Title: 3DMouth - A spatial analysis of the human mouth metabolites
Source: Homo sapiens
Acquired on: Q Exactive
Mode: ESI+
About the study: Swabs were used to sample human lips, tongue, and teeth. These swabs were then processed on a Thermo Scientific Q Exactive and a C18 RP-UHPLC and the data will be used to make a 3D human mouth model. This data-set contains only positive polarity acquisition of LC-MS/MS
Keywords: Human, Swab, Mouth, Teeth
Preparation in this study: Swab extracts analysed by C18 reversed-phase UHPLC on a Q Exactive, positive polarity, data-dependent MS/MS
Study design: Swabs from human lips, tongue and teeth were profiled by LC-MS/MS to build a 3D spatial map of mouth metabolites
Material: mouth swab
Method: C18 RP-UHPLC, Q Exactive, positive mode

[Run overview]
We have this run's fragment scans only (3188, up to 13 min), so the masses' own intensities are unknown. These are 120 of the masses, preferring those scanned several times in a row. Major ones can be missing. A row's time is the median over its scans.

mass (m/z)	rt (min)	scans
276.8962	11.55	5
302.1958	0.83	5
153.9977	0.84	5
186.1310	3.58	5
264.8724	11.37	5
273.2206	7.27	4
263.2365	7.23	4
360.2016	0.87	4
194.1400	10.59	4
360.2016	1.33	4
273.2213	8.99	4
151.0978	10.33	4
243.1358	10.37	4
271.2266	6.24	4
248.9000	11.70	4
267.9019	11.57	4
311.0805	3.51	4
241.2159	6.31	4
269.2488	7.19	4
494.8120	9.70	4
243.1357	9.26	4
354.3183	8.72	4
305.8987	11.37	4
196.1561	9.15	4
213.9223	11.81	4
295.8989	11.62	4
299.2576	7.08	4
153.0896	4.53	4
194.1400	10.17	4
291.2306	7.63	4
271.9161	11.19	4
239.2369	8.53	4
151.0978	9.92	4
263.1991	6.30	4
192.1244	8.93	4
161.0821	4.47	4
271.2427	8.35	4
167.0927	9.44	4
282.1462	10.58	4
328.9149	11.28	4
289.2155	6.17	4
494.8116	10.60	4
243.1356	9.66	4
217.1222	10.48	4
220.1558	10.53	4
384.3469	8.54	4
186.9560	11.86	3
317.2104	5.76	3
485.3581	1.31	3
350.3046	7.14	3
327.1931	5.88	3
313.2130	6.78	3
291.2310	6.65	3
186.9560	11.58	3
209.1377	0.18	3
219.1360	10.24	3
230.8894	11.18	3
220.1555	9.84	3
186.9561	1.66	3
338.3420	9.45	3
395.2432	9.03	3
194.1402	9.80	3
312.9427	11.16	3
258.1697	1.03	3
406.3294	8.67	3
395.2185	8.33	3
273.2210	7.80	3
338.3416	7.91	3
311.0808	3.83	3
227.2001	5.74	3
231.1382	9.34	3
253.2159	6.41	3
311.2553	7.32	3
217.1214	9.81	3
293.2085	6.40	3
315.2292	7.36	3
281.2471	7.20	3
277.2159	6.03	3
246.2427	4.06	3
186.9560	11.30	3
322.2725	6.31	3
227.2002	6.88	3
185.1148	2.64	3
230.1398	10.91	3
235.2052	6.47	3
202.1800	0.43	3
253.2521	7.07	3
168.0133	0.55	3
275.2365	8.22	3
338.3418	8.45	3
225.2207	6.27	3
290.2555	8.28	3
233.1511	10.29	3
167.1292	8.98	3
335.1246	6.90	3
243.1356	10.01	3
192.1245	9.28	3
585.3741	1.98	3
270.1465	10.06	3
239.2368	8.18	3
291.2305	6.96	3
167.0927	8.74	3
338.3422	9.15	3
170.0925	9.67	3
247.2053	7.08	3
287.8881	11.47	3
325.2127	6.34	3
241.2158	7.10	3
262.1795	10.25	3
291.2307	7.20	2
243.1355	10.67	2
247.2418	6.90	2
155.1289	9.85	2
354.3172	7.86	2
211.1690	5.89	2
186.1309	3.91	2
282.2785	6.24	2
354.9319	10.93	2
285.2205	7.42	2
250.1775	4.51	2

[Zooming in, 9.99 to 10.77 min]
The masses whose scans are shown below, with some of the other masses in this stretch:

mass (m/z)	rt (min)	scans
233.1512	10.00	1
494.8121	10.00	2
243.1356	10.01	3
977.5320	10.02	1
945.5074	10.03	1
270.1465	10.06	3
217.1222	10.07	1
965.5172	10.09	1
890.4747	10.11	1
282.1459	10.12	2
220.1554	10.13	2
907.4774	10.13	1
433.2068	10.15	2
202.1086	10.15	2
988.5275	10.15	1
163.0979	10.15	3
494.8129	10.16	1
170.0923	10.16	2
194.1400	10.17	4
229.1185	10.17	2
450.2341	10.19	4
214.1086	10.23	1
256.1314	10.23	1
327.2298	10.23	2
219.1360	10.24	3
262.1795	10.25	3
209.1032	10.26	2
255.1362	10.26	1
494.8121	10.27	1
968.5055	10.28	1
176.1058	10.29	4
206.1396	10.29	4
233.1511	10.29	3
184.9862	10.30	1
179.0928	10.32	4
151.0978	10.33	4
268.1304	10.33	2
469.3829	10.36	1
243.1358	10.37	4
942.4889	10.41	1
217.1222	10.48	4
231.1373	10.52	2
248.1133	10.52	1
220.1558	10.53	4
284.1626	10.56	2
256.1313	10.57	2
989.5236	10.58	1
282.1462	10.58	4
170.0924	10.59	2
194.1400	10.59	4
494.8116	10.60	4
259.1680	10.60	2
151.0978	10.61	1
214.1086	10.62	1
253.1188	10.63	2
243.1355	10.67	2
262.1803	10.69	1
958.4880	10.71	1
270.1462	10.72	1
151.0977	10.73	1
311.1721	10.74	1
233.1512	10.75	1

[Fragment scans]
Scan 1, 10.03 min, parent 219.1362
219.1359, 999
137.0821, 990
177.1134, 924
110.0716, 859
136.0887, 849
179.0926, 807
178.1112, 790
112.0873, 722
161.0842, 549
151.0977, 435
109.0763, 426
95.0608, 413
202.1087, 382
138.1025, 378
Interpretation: The ion is C10H15N6+.
Fragment ions: 95.0608 C5H7N2+ | 109.0763 C6H9N2+ | 110.0716 C5H8N3+ | 112.0873 C5H10N3+ | 137.0821 C6H9N4+ loss of C4H6N2 | 138.1025 C7H12N3+ loss of C3H3N3 | 151.0977 C7H11N4+ loss of C3H4N2 | 202.1087 C10H12N5+ loss of NH3 | 219.1359 precursor

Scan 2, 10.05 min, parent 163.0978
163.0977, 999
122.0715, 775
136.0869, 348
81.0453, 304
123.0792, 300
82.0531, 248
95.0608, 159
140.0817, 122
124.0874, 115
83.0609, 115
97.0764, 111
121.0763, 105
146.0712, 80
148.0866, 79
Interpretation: The ion is C8H11N4+.
Fragment ions: 81.0453 C4H5N2+ loss of C4H6N2 | 83.0609 C4H7N2+ loss of C4H4N2 | 95.0608 C5H7N2+ loss of C3H4N2 | 97.0764 C5H9N2+ loss of C3H2N2 | 121.0763 C7H9N2+ loss of CH2N2 | 122.0715 C6H8N3+ loss of C2H3N | 123.0792 C6H9N3+• | 124.0874 C6H10N3+ loss of C2HN | 136.0869 C7H10N3+ loss of HCN | 146.0712 C8H8N3+ loss of NH3 | 163.0977 precursor

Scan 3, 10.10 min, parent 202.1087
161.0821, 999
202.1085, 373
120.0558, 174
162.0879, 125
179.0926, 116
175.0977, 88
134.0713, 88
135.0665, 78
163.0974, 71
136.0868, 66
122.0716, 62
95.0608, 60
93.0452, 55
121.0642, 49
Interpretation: The ion is C10H12N5+.
Fragment ions: 93.0452 C5H5N2+ | 95.0608 C5H7N2+ | 120.0558 C6H6N3+ loss of C4H6N2 | 122.0716 C6H8N3+ loss of C4H4N2 | 134.0713 C7H8N3+ loss of C3H4N2 | 135.0665 C6H7N4+ loss of C4H5N | 136.0868 C7H10N3+ loss of C3H2N2 | 161.0821 C8H9N4+ loss of C2H3N | 163.0974 C8H11N4+ loss of C2HN | 175.0977 C9H11N4+ loss of HCN | 202.1085 precursor

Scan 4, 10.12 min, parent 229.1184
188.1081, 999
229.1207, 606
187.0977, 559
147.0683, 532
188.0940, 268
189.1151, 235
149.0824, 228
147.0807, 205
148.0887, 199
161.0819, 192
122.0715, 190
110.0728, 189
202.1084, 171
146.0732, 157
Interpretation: Best ion formula, uncertain: C11H13N6+.
Fragment ions: 110.0728 C5H8N3+ | 122.0715 C6H8N3+ | 147.0807 C8H9N3+• | 149.0824 C7H9N4+ loss of C4H4N2 | 161.0819 C8H9N4+ loss of C3H4N2 | 187.0977 C10H11N4+ loss of CH2N2 | 188.0940 C9H10N5+ loss of C2H3N | 189.1151 C10H13N4+ loss of CN2 | 202.1084 C10H12N5+ loss of HCN | 229.1207 precursor

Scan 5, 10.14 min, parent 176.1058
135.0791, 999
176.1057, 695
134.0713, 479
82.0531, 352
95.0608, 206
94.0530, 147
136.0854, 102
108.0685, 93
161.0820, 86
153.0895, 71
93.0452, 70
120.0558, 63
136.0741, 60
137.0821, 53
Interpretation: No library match. No formula scored well. Fragments with one fitting formula: 134.0713 C7H8N3+, 120.0558 C6H6N3+.

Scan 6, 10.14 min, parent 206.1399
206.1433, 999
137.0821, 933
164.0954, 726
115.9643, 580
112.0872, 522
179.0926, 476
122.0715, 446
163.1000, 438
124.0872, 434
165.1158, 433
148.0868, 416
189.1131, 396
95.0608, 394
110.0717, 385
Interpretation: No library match. No formula scored well. Neutral losses: NH3 to 189.1131. Fragments with one fitting formula: 95.0608 C5H7N2+.

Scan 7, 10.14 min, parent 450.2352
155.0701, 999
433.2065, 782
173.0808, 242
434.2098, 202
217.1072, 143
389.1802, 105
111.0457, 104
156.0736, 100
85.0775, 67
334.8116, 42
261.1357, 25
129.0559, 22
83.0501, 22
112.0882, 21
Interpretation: Likely 1,4,7,14,17,20-hexaoxacyclohexacosane-8,13,21,26-tetrone, O=C1CCCCC(=O)OCCOCCOC(=O)CCCCC(=O)OCCOCCO1 (C20H32O10, [M+NH4]+). Class: Carboxylic acids and derivatives.
Chance of each structure for C20H32O10 [M+NH4]+: 1,4,7,14,17,20-hexaoxacyclohexacosane-8,13,21,26-tetrone, O=C1CCCCC(=O)OCCOCCOC(=O)CCCCC(=O)OCCOCCO1 (0.73) | something else (0.27)
Fragment ions: 155.0701 C8H11O3+ | 173.0808 C8H13O4+ | 217.1072 C10H17O5+ | 389.1802 C18H29O9+ loss of C2H7NO | 433.2065 C20H33O10+ loss of NH3

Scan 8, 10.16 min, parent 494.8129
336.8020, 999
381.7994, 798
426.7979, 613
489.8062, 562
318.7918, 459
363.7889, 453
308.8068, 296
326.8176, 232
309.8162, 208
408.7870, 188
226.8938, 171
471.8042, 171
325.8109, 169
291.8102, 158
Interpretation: Likely inorganic or metal-containing ion.

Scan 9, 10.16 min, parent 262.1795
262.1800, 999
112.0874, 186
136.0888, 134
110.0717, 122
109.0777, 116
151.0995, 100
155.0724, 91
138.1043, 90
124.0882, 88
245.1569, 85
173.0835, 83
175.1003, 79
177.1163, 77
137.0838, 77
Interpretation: Best ion formula, uncertain: C16H24NO2+.
Fragment ions: 136.0888 C9H12O+• | 137.0838 C8H11NO+• | 151.0995 C9H13NO+• | 173.0835 C11H11NO+• | 175.1003 C11H13NO+• | 177.1163 C11H15NO+• | 262.1800 precursor

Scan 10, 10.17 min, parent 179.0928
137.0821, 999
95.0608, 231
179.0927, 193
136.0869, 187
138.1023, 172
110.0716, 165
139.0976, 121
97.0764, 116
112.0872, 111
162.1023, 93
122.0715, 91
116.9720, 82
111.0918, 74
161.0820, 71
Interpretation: Ion C8H11N4O+, likely [M+H]+ of C8H10N4O; structure open.
Fragment ions: 95.0608 C5H7N2+ loss of C3H4N2O | 97.0764 C5H9N2+ loss of C3H2N2O | 110.0716 C5H8N3+ loss of C3H3NO | 111.0918 C6H11N2+ loss of C2N2O | 112.0872 C5H10N3+ loss of C3HNO | 122.0715 C6H8N3+ loss of C2H3NO | 136.0869 C7H10N3+ loss of HNCO | 137.0821 C6H9N4+ loss of C2H2O | 161.0820 C8H9N4+ loss of H2O | 179.0927 precursor

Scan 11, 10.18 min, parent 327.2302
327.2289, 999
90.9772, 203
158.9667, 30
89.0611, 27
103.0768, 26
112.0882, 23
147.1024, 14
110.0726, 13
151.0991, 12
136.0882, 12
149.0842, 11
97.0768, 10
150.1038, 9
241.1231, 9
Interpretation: The ion is C20H32NaO2+. Another ion of the same compound would help confirm this.

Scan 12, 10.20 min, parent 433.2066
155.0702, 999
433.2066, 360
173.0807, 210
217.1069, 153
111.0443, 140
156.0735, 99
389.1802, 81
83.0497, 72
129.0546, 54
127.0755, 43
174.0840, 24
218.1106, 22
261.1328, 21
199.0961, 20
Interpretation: Tentatively 1,4,7,14,17,20-hexaoxacyclohexacosane-8,13,21,26-tetrone, O=C1CCCCC(=O)OCCOCCOC(=O)CCCCC(=O)OCCOCCO1 (C20H32O10, [M+H]+). Class: Carboxylic acids and derivatives.
Chance of each structure for C20H32O10 [M+H]+: 1,4,7,14,17,20-hexaoxacyclohexacosane-8,13,21,26-tetrone, O=C1CCCCC(=O)OCCOCCOC(=O)CCCCC(=O)OCCOCCO1 (0.67) | something else (0.33)
Fragment ions: 83.0497 C5H7O+ | 111.0443 C6H7O2+ | 127.0755 C7H11O2+ | 129.0546 C6H9O3+ | 155.0702 C8H11O3+ | 173.0807 C8H13O4+ | 217.1069 C10H17O5+ | 389.1802 C18H29O9+ loss of C2H4O | 433.2066 precursor

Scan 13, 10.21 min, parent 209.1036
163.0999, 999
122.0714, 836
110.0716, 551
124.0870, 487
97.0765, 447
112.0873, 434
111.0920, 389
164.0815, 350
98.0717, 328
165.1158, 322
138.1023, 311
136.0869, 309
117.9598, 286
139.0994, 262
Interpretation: Best ion formula, uncertain: C9H13N4O2+.
Fragment ions: 97.0765 C5H9N2+ | 98.0717 C4H8N3+ | 110.0716 C5H8N3+ loss of C4H5NO2 | 111.0920 C6H11N2+ loss of C3H2N2O2 | 112.0873 C5H10N3+ loss of C4H3NO2 | 122.0714 C6H8N3+ loss of C3H5NO2 | 124.0870 C6H10N3+ loss of C3H3NO2 | 136.0869 C7H10N3+ loss of C2H3NO2 | 138.1023 C7H12N3+ loss of C2HNO2 | 164.0815 C8H10N3O+ loss of CH3NO

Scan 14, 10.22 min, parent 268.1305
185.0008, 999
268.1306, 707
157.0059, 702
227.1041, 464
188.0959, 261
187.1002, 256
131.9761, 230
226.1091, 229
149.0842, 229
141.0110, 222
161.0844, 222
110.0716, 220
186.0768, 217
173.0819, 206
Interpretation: Reads as calcium adduct ion (CaC9H23N3O2Na+).

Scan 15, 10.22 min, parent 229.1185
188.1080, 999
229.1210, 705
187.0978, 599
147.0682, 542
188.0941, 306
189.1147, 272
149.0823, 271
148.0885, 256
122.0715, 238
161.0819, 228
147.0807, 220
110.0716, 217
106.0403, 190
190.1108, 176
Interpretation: Best ion formula, uncertain: C11H13N6+. The call may need more than this one scan.
Fragment ions: 106.0403 C5H4N3+ | 110.0716 C5H8N3+ | 122.0715 C6H8N3+ | 147.0682 C7H7N4+ loss of C4H6N2 | 147.0807 C8H9N3+• | 148.0885 C8H10N3+ loss of C3H3N3 | 149.0823 C7H9N4+ loss of C4H4N2 | 161.0819 C8H9N4+ loss of C3H4N2 | 187.0978 C10H11N4+ loss of CH2N2 | 188.0941 C9H10N5+ loss of C2H3N | 189.1147 C10H13N4+ loss of CN2 | 229.1210 precursor

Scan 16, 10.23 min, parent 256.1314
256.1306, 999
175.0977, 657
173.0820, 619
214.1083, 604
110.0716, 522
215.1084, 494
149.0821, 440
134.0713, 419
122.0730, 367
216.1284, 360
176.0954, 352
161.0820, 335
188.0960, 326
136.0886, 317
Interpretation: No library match. No formula scored well. Fragments with one fitting formula: 134.0713 C7H8N3+.

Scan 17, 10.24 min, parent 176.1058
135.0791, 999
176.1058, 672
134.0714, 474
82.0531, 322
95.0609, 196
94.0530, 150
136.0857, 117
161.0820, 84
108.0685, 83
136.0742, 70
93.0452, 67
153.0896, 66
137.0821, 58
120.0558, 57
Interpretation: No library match. No formula scored well. Fragments with one fitting formula: 134.0714 C7H8N3+, 120.0558 C6H6N3+.

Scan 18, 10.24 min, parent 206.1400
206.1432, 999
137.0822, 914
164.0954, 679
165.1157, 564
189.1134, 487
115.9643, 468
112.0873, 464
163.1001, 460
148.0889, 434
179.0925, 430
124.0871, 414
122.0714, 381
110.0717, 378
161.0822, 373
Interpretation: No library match. No formula scored well. Neutral losses: NH3 to 189.1134, C2H7N to 161.0822. Fragments with one fitting formula: 124.0871 C6H10N3+, 122.0714 C6H8N3+.

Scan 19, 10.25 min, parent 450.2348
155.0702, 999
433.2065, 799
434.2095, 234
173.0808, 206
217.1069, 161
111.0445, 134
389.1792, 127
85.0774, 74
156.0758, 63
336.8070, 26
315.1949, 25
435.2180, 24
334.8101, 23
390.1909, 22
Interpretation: Likely 1,4,7,14,17,20-hexaoxacyclohexacosane-8,13,21,26-tetrone, O=C1CCCCC(=O)OCCOCCOC(=O)CCCCC(=O)OCCOCCO1 (C20H32O10, [M+NH4]+). Class: Carboxylic acids and derivatives.
Chance of each structure for C20H32O10 [M+NH4]+: 1,4,7,14,17,20-hexaoxacyclohexacosane-8,13,21,26-tetrone, O=C1CCCCC(=O)OCCOCCOC(=O)CCCCC(=O)OCCOCCO1 (0.74) | something else (0.26)
Fragment ions: 111.0445 C6H7O2+ | 155.0702 C8H11O3+ | 173.0808 C8H13O4+ | 217.1069 C10H17O5+ | 433.2065 C20H33O10+ loss of NH3

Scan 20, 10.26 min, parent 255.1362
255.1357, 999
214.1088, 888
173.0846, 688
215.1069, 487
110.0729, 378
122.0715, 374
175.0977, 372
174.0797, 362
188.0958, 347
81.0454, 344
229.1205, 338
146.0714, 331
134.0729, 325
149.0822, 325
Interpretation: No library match. No formula scored well. Fragments with one fitting formula: 146.0714 C8H8N3+, 122.0715 C6H8N3+, 81.0454 C4H5N2+.

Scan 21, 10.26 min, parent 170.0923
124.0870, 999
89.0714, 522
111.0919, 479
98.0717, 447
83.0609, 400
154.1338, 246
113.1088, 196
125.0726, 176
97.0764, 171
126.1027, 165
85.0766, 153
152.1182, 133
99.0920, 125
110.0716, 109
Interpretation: Ion C7H12N3O2+, likely [M+H]+ of C7H11N3O2; structure open.
Fragment ions: 83.0609 C4H7N2+ loss of C3H5NO2 | 85.0766 C4H9N2+ loss of C3H3NO2 | 89.0714 C3H9N2O+ loss of C4H3NO | 97.0764 C5H9N2+ loss of C2H3NO2 | 98.0717 C4H8N3+ loss of C3H4O2 | 99.0920 C5H11N2+ loss of C2HNO2 | 110.0716 C5H8N3+ loss of C2H4O2 | 111.0919 C6H11N2+ loss of CHNO2 | 124.0870 C6H10N3+ loss of CH2O2 | 126.1027 C6H12N3+ loss of CO2

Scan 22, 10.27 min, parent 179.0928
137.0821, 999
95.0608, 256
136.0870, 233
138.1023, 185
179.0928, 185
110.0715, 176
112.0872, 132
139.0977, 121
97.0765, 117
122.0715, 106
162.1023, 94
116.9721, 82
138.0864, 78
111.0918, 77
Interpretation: Ion C8H11N4O+, likely [M+H]+ of C8H10N4O; structure open.
Fragment ions: 95.0608 C5H7N2+ loss of C3H4N2O | 97.0765 C5H9N2+ loss of C3H2N2O | 110.0715 C5H8N3+ loss of C3H3NO | 111.0918 C6H11N2+ loss of C2N2O | 112.0872 C5H10N3+ loss of C3HNO | 122.0715 C6H8N3+ loss of C2H3NO | 136.0870 C7H10N3+ loss of HNCO | 137.0821 C6H9N4+ loss of C2H2O | 179.0928 precursor

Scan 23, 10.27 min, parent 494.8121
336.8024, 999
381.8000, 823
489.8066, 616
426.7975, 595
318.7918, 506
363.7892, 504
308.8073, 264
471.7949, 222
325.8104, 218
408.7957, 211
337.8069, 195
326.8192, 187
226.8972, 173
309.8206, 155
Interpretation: Likely inorganic or metal-containing ion.

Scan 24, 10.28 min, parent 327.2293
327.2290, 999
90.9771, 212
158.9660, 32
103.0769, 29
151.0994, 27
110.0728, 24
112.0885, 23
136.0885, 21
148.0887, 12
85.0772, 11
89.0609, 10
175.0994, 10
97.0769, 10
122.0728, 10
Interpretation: Best ion formula, uncertain: C20H32NaO2+. Another ion of the same compound would help confirm this.

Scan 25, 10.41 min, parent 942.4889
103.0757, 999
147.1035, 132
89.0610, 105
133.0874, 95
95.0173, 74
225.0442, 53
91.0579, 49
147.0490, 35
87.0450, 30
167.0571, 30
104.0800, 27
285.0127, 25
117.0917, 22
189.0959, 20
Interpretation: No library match. No formula scored well. Fragments with one fitting formula: 133.0874 C6H13O3+, 89.0610 C4H9O2+.

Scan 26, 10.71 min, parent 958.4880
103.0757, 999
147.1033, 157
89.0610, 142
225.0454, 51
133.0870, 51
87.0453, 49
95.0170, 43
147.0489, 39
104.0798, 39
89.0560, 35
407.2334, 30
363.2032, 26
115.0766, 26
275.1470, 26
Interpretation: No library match. No formula scored well. Fragments with one fitting formula: 133.0870 C6H13O3+, 89.0610 C4H9O2+.

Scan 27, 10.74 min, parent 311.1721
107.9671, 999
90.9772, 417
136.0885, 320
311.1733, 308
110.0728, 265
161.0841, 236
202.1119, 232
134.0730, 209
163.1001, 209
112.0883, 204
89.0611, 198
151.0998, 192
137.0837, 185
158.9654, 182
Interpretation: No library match. No formula scored well. Fragments with one fitting formula: 89.0611 C4H9O2+. Often a marker: 89.0611 (polyethylene glycol unit); isomers are possible.

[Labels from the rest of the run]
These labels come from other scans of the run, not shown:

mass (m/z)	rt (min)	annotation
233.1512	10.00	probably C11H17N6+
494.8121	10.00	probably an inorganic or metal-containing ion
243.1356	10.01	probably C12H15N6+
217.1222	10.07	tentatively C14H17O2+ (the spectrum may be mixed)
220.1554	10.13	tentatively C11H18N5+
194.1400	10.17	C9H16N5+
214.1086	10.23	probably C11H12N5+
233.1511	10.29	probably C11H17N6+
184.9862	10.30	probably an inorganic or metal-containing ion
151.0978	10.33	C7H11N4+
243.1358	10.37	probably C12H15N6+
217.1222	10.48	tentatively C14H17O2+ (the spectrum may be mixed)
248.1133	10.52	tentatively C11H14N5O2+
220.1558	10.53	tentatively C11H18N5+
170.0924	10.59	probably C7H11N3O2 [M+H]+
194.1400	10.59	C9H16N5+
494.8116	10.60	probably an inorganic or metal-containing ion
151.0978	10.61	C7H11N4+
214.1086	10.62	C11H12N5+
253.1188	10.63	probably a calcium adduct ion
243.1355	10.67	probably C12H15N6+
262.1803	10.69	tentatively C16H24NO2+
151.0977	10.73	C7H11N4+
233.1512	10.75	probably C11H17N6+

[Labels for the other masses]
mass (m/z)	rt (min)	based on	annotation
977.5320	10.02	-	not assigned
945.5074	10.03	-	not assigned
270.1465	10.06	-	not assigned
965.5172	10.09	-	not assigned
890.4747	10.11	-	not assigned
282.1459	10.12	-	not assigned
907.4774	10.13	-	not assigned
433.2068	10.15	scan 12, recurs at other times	tentatively 1,4,7,14,17,20-hexaoxacyclohexacosane-8,13,21,26-tetrone, C20H32O10 [M+H]+, usually a lab contaminant (perhaps background, or a peak's tail)
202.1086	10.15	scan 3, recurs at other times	C10H12N5+ (perhaps background, or a peak's tail)
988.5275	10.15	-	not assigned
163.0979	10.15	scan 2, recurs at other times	C8H11N4+ (perhaps background, or a peak's tail)
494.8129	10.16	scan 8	probably an inorganic or metal-containing ion
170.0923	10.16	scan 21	probably C7H11N3O2 [M+H]+
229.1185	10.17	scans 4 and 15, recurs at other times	tentatively C11H13N6+ (perhaps background, or a peak's tail)
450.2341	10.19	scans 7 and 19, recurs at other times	likely 1,4,7,14,17,20-hexaoxacyclohexacosane-8,13,21,26-tetrone, C20H32O10 [M+NH4]+, usually a lab contaminant (perhaps background, or a peak's tail)
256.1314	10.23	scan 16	not assigned
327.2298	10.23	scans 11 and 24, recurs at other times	probably C20H32NaO2+ (perhaps background, or a peak's tail)
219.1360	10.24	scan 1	C10H15N6+
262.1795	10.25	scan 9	tentatively C16H24NO2+
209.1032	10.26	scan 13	tentatively C9H13N4O2+
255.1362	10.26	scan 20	not assigned
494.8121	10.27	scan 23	probably an inorganic or metal-containing ion
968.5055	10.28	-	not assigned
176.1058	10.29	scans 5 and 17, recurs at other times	not assigned (perhaps background, or a peak's tail)
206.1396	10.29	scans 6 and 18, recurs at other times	not assigned (perhaps background, or a peak's tail)
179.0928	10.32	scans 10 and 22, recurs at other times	probably C8H10N4O [M+H]+ (perhaps background, or a peak's tail)
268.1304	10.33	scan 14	probably a calcium adduct ion
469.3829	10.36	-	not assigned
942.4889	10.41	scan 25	not assigned
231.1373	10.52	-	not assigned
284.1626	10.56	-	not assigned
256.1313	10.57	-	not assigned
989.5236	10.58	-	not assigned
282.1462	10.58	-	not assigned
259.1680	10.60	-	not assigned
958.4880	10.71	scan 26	not assigned
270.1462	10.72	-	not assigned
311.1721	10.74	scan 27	not assigned